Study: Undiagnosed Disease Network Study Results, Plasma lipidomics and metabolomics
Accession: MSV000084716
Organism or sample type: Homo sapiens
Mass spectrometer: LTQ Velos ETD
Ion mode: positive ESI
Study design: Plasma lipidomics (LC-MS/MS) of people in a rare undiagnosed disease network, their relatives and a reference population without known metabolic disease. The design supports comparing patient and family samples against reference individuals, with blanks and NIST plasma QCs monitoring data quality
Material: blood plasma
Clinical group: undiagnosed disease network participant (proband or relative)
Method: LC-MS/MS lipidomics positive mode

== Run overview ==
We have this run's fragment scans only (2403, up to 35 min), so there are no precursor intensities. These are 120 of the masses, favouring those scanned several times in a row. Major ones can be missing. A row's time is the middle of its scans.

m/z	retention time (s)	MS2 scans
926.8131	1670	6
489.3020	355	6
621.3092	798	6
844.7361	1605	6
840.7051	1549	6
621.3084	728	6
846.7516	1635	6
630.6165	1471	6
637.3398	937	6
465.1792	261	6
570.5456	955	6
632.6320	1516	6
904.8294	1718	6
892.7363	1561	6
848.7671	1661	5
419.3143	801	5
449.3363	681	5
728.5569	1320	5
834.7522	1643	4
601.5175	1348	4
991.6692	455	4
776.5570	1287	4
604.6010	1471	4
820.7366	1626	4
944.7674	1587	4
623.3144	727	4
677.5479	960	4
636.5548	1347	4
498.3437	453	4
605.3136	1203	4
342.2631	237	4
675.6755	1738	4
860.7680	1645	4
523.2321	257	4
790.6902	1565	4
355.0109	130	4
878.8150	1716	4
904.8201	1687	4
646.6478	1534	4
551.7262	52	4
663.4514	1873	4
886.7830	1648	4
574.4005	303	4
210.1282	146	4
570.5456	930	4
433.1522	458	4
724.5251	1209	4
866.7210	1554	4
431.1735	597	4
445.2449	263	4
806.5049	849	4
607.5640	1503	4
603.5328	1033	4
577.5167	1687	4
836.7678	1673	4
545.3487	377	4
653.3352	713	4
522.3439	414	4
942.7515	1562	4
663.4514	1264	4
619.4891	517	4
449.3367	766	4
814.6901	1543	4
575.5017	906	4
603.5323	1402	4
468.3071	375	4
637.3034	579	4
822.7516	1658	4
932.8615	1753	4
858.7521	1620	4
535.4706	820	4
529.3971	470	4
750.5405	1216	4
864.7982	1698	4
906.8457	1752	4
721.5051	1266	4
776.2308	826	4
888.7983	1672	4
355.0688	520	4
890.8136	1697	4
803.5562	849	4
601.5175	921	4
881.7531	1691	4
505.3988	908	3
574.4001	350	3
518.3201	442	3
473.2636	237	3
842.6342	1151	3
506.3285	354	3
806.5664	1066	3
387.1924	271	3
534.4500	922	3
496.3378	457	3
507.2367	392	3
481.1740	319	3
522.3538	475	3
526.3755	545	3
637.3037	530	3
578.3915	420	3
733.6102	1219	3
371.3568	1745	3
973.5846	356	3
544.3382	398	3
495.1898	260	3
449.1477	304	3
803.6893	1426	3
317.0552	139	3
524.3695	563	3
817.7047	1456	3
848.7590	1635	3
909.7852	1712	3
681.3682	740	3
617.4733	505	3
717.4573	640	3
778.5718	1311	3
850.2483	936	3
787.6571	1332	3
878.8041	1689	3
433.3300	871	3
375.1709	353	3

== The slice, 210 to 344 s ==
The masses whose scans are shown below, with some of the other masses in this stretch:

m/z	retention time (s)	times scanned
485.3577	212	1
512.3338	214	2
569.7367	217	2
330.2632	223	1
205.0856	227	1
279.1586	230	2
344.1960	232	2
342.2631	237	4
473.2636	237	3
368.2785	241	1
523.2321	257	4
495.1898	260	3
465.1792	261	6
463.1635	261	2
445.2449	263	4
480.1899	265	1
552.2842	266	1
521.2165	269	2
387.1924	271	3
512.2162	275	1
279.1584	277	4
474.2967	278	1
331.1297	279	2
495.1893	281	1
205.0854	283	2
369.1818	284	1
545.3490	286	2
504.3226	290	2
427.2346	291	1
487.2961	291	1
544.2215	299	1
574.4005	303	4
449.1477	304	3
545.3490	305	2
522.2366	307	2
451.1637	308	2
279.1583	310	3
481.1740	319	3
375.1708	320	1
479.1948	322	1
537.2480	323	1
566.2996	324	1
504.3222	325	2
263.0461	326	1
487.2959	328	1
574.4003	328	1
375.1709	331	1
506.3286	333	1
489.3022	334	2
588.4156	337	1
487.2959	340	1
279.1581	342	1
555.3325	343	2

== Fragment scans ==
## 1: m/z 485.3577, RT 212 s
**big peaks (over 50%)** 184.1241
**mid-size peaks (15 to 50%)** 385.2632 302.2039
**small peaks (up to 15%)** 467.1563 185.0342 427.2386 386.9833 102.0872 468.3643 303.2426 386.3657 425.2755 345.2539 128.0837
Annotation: C26H49N2O6+; most likely C26H48N2O6 as [M+H]+. No structure assigned. This scan alone may not settle the call. (p = 0.84).
Annotated peaks:
184.1241 = C14H16+•
Chance of each structure for C26H48N2O6 [M+H]+:
CC1(C)CC(OC(=O)CCC(=O)OC2CC(C)(C)N(CCO)C(C)(C)C2)CC(C)(C)N1CCO 40%
CCON1C(C)(C)CC(OC(=O)CCC(=O)OC2CC(C)(C)N(OCC)C(C)(C)C2)CC1(C)C 4%
not listed 56%

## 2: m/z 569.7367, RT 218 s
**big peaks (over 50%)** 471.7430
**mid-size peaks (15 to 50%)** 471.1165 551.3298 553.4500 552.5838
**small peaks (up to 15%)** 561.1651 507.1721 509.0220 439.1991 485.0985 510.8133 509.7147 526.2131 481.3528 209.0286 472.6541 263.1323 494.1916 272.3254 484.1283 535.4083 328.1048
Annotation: Reads as inorganic or metal-containing ion. This scan alone may not settle the call. (p = 0.75)

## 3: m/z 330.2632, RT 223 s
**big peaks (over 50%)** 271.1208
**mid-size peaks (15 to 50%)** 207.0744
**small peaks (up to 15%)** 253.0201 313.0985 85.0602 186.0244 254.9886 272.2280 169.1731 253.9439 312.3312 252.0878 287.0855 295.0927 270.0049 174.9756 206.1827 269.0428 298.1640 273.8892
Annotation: Tentative composition C18H36NO4+. Some main peaks are unassigned, so the spectrum may be mixed.

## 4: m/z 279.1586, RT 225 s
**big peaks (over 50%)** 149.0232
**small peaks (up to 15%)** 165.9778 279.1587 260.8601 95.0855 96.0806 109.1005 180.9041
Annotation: Tentatively Dibutyl phthalate, CCCCOC(=O)c1ccccc1C(=O)OCCCC or a related isomer (C16H22O4, [M+H]+). (p = 0.51). Likely class: Benzene and substituted derivatives.
Annotated peaks:
149.0232 = C8H5O3+
279.1587 = C16H23O4+ precursor

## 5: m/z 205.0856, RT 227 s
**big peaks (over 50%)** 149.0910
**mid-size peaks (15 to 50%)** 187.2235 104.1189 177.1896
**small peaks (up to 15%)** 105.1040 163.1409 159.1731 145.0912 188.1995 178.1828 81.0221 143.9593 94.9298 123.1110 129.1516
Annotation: Tentative composition C12H13O3+. This scan alone may not settle the call. Some main peaks are unassigned, so the spectrum may be mixed.

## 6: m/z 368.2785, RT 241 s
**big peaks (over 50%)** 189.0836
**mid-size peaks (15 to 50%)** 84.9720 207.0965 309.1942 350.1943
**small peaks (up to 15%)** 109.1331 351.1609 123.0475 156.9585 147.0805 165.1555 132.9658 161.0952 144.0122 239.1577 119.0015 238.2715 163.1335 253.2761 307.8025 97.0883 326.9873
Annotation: Tentative composition C21H38NO4+. Some main peaks are unassigned, so the spectrum may be mixed.

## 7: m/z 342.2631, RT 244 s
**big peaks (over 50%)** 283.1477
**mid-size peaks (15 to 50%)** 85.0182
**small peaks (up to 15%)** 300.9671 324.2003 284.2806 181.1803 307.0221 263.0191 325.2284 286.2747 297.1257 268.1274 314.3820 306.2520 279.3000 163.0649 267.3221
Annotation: Ion formula C19H36NO4+; adduct and structure open. This scan alone may not settle the call. Some main peaks are unassigned, so the spectrum may be mixed.

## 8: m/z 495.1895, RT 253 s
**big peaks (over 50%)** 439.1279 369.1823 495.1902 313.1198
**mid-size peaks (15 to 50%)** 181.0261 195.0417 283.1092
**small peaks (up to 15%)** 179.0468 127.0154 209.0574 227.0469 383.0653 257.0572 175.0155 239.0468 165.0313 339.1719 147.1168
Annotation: Precursor loses C4H8 to 439.1279. Formula candidates: C21H37O9P2+, score 0.84. If right, neutral C21H36O9P2, [M+H]+. If C21H37O9P2+: fragment formulas: 439.1279 C17H29O9P2+, 383.0653 C13H21O9P2+, 369.1823 C19H30O5P+, 313.1198 C15H22O5P+, 283.1092 C14H20O4P+, 227.0469 C10H12O4P+, 209.0574 C7H14O5P+, 195.0417 C6H12O5P+, 181.0261 C5H10O5P+, 179.0468 C6H12O4P+, 127.0154 C2H8O4P+. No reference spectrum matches.

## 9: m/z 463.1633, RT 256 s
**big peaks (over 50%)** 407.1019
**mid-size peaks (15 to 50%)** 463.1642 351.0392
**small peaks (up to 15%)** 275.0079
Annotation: Precursor loses C4H8 to 407.1019. Formula candidates: C21H27N4O6S+, score 0.52; C29H23N2O4+, score 0.29. If right, neutral C21H26N4O6S, [M+H]+. If C21H27N4O6S+: assigned ions: 407.1019 C17H19N4O6S+, 351.0392 C13H11N4O6S+, 275.0079 C7H7N4O6S+. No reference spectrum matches.

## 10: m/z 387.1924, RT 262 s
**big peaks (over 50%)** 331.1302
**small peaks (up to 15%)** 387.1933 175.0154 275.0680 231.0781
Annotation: Precursor loses C4H8 to 331.1302. Formula candidates: C19H32O6P+, score 0.35. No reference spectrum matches.

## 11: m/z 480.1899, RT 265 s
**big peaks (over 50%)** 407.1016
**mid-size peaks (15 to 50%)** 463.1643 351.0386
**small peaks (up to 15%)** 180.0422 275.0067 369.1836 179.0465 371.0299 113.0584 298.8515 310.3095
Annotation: Precursor loses NH3 to 463.1643. Formula: undetermined. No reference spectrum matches.

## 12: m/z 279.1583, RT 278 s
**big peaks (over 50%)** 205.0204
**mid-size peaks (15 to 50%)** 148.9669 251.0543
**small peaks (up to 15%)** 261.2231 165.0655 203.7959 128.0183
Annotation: Ion formula C16H23O4+; adduct and structure open. This scan alone may not settle the call. Some main peaks are unassigned, so the spectrum may be mixed.

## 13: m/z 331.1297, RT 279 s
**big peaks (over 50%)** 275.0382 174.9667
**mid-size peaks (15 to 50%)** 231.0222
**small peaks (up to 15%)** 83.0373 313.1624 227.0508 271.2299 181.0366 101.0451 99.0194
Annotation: Tentative composition C18H15N6O+. Possibly formed in the source. Some main peaks are unassigned, so the spectrum may be mixed.

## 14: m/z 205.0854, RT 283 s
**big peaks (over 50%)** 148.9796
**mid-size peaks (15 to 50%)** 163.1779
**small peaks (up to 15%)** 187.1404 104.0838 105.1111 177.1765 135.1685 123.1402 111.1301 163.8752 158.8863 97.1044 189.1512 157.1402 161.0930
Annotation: Tentative composition C12H13O3+. This scan alone may not settle the call. Some main peaks are unassigned, so the spectrum may be mixed.

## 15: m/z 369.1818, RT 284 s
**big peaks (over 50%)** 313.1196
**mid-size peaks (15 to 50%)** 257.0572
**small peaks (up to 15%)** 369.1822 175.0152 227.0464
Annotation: Precursor loses C4H8 to 313.1196. Formula candidates: C19H30O5P+, score 0.59. If right, neutral C19H29O5P, [M+H]+. If C19H30O5P+: peaks explained: 313.1196 C15H22O5P+, 257.0572 C11H14O5P+, 175.0152 C6H8O4P+. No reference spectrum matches.

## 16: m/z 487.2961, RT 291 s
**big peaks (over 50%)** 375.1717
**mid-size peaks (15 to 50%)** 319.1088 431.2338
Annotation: Tentatively CC(C)(C)c1cc2c(c(C(C)(C)C)c1)OP(=O)(O)Oc1c(cc(C(C)(C)C)cc1C(C)(C)C)C2 (C29H43O4P, [M+H]+). (p = 0.54). Likely class: Organic phosphoric acids and derivatives.
Annotated peaks:
319.1088 = C17H20O4P+
375.1717 = C21H28O4P+
431.2338 = C25H36O4P+ (loss of C4H8)
Chance of each structure for C29H43O4P [M+H]+:
CC(C)(C)c1cc2c(c(C(C)(C)C)c1)OP(=O)(O)Oc1c(cc(C(C)(C)C)cc1C(C)(C)C)C2 54%
CC(C)(C)c1ccc2c(C(C)(C)C)c1Cc1c(C(C)(C)C)ccc(c1C(C)(C)C)OP(=O)(O)O2 4%
COP1(=O)Oc2c(cc(C(C)(C)C)cc2C(C)(C)C)-c2cc(C(C)(C)C)cc(C(C)(C)C)c2O1 4%
CC(C)(C)c1cc2c(c(C(C)(C)C)c1)Cc1c(cc(C(C)(C)C)cc1C(C)(C)C)OP(=O)(O)O2 4%
not listed 34%

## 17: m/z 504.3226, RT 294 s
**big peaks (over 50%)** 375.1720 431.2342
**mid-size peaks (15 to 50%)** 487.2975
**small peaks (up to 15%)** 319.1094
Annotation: Tentative composition C29H47NO4P+. (p = 0.59).
Annotated peaks:
319.1094 = C17H20O4P+
375.1720 = C21H28O4P+
431.2342 = C25H36O4P+ (loss of C4H11N)
487.2975 = C29H44O4P+ (loss of NH3)
Chance of each structure for C29H43O4P [M+NH4]+:
CC(C)(C)c1cc2c(c(C(C)(C)C)c1)OP(=O)(O)Oc1c(cc(C(C)(C)C)cc1C(C)(C)C)C2 47%
not listed 53%

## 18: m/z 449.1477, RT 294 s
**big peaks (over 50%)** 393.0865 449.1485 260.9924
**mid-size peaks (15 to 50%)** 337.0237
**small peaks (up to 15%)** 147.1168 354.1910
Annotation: Precursor loses C4H8 to 393.0865. By mass alone: 147.1168 C11H15+. Formula: undetermined. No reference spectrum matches.

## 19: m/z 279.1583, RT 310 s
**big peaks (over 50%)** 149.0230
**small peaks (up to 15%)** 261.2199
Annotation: Tentatively Dibutyl phthalate, CCCCOC(=O)c1ccccc1C(=O)OCCCC or a related isomer (C16H22O4, [M+H]+). (p = 0.52).
Annotated peaks:
149.0230 = C8H5O3+

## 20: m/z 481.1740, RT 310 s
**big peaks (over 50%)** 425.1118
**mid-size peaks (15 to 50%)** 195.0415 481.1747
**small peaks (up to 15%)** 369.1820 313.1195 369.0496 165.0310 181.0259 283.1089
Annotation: Precursor loses C4H8 to 425.1118. Formula candidates: C20H35O9P2+, score 0.42; C25H31NaO6P+, score 0.15. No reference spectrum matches.

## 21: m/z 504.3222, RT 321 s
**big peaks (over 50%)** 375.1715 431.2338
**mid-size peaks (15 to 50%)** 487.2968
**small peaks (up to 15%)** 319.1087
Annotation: Tentative composition C29H47NO4P+. (p = 0.59).
Annotated peaks:
319.1087 = C17H20O4P+
375.1715 = C21H28O4P+
431.2338 = C25H36O4P+ (loss of C4H11N)
487.2968 = C29H44O4P+ (loss of NH3)
Chance of each structure for C29H43O4P [M+NH4]+:
CC(C)(C)c1cc2c(c(C(C)(C)C)c1)OP(=O)(O)Oc1c(cc(C(C)(C)C)cc1C(C)(C)C)C2 47%
not listed 53%

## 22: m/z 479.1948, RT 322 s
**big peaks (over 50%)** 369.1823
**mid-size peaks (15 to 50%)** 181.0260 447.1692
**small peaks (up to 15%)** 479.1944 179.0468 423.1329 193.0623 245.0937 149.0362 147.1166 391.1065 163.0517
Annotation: Precursor loses CH4O to 447.1692. Formula candidates: C21H37O8P2+, score 0.40. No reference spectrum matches.

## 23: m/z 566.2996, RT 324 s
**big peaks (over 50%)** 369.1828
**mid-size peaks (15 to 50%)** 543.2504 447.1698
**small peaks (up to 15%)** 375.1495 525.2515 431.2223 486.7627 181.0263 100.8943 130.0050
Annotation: Formula candidates: C35H40N3O4+, score 0.14. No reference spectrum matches.

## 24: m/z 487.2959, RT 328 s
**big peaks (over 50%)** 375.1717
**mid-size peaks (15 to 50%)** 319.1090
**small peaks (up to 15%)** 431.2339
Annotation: Tentatively CC(C)(C)c1cc2c(c(C(C)(C)C)c1)OP(=O)(O)Oc1c(cc(C(C)(C)C)cc1C(C)(C)C)C2 (C29H43O4P, [M+H]+). (p = 0.54). Likely class: Organic phosphoric acids and derivatives.
Annotated peaks:
319.1090 = C17H20O4P+
375.1717 = C21H28O4P+
431.2339 = C25H36O4P+ (loss of C4H8)
Chance of each structure for C29H43O4P [M+H]+:
CC(C)(C)c1cc2c(c(C(C)(C)C)c1)OP(=O)(O)Oc1c(cc(C(C)(C)C)cc1C(C)(C)C)C2 54%
CC(C)(C)c1ccc2c(C(C)(C)C)c1Cc1c(C(C)(C)C)ccc(c1C(C)(C)C)OP(=O)(O)O2 4%
COP1(=O)Oc2c(cc(C(C)(C)C)cc2C(C)(C)C)-c2cc(C(C)(C)C)cc(C(C)(C)C)c2O1 4%
CC(C)(C)c1cc2c(c(C(C)(C)C)c1)Cc1c(cc(C(C)(C)C)cc1C(C)(C)C)OP(=O)(O)O2 4%
not listed 34%

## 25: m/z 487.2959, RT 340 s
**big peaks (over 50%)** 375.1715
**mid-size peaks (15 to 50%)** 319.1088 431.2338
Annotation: Tentatively CC(C)(C)c1cc2c(c(C(C)(C)C)c1)OP(=O)(O)Oc1c(cc(C(C)(C)C)cc1C(C)(C)C)C2 (C29H43O4P, [M+H]+). (p = 0.54). Likely class: Organic phosphoric acids and derivatives.
Annotated peaks:
319.1088 = C17H20O4P+
375.1715 = C21H28O4P+
431.2338 = C25H36O4P+ (loss of C4H8)
Chance of each structure for C29H43O4P [M+H]+:
CC(C)(C)c1cc2c(c(C(C)(C)C)c1)OP(=O)(O)Oc1c(cc(C(C)(C)C)cc1C(C)(C)C)C2 54%
CC(C)(C)c1ccc2c(C(C)(C)C)c1Cc1c(C(C)(C)C)ccc(c1C(C)(C)C)OP(=O)(O)O2 4%
COP1(=O)Oc2c(cc(C(C)(C)C)cc2C(C)(C)C)-c2cc(C(C)(C)C)cc(C(C)(C)C)c2O1 4%
CC(C)(C)c1cc2c(c(C(C)(C)C)c1)Cc1c(cc(C(C)(C)C)cc1C(C)(C)C)OP(=O)(O)O2 4%
not listed 34%

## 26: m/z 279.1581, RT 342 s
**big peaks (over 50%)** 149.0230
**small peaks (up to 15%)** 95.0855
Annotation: Tentatively Dibutyl phthalate, CCCCOC(=O)c1ccccc1C(=O)OCCCC or a related isomer (C16H22O4, [M+H]+). (p = 0.52). Likely class: Benzene and substituted derivatives.
Annotated peaks:
149.0230 = C8H5O3+

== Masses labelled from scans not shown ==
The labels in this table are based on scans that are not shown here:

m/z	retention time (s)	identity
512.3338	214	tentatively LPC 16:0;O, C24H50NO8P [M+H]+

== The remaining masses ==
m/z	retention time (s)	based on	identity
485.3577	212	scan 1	probably C26H48N2O6 [M+H]+
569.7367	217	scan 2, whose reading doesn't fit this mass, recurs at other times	unlabelled (perhaps background, or a peak's tail)
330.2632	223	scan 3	tentatively C18H36NO4+ (the spectrum may be mixed)
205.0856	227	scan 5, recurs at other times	tentatively C12H13O3+ (the spectrum may be mixed) (perhaps background, or a peak's tail)
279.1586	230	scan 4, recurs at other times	tentatively Dibutyl phthalate or an isomer, C16H22O4 [M+H]+, usually a lab contaminant (perhaps background, or a peak's tail)
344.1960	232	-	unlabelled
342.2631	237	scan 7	probably C19H36NO4+ (the spectrum may be mixed)
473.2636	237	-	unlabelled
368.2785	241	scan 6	tentatively C21H38NO4+ (the spectrum may be mixed)
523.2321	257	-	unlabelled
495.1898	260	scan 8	unlabelled
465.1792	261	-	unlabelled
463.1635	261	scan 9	unlabelled
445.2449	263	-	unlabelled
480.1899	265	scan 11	unlabelled
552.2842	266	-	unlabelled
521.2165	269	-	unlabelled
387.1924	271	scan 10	unlabelled
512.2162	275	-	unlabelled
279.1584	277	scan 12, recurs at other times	probably C16H23O4+ (the spectrum may be mixed) (perhaps background, or a peak's tail)
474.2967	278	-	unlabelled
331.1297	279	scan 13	tentatively C18H15N6O+ (the spectrum may be mixed)
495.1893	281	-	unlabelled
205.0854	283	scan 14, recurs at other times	tentatively C12H13O3+ (the spectrum may be mixed) (perhaps background, or a peak's tail)
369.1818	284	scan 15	unlabelled
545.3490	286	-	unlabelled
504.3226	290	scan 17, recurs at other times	tentatively C29H47NO4P+ (perhaps background, or a peak's tail)
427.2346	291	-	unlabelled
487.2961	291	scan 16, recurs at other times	tentatively CC(C)(C)c1cc2c(c(C(C)(C)C)c1)OP(=O)(O)Oc1c(cc(C(C)(C)C)cc1C(C)(C)C)C2, C29H43O4P [M+H]+, usually a lab contaminant (perhaps background, or a peak's tail)
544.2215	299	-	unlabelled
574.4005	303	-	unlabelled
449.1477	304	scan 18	unlabelled
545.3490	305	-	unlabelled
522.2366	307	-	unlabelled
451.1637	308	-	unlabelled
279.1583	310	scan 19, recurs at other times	tentatively Dibutyl phthalate or an isomer, C16H22O4 [M+H]+, usually a lab contaminant (perhaps background, or a peak's tail)
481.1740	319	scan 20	unlabelled
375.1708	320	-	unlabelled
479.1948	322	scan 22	unlabelled
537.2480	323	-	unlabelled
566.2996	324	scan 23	unlabelled
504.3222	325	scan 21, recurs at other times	tentatively C29H47NO4P+ (perhaps background, or a peak's tail)
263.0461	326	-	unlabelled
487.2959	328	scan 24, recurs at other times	tentatively CC(C)(C)c1cc2c(c(C(C)(C)C)c1)OP(=O)(O)Oc1c(cc(C(C)(C)C)cc1C(C)(C)C)C2, C29H43O4P [M+H]+, usually a lab contaminant (perhaps background, or a peak's tail)
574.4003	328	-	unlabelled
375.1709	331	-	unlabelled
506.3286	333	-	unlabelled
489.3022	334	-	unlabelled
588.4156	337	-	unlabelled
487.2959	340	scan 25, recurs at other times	tentatively CC(C)(C)c1cc2c(c(C(C)(C)C)c1)OP(=O)(O)Oc1c(cc(C(C)(C)C)cc1C(C)(C)C)C2, C29H43O4P [M+H]+, usually a lab contaminant (perhaps background, or a peak's tail)
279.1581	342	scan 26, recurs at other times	tentatively Dibutyl phthalate or an isomer, C16H22O4 [M+H]+, usually a lab contaminant (perhaps background, or a peak's tail)
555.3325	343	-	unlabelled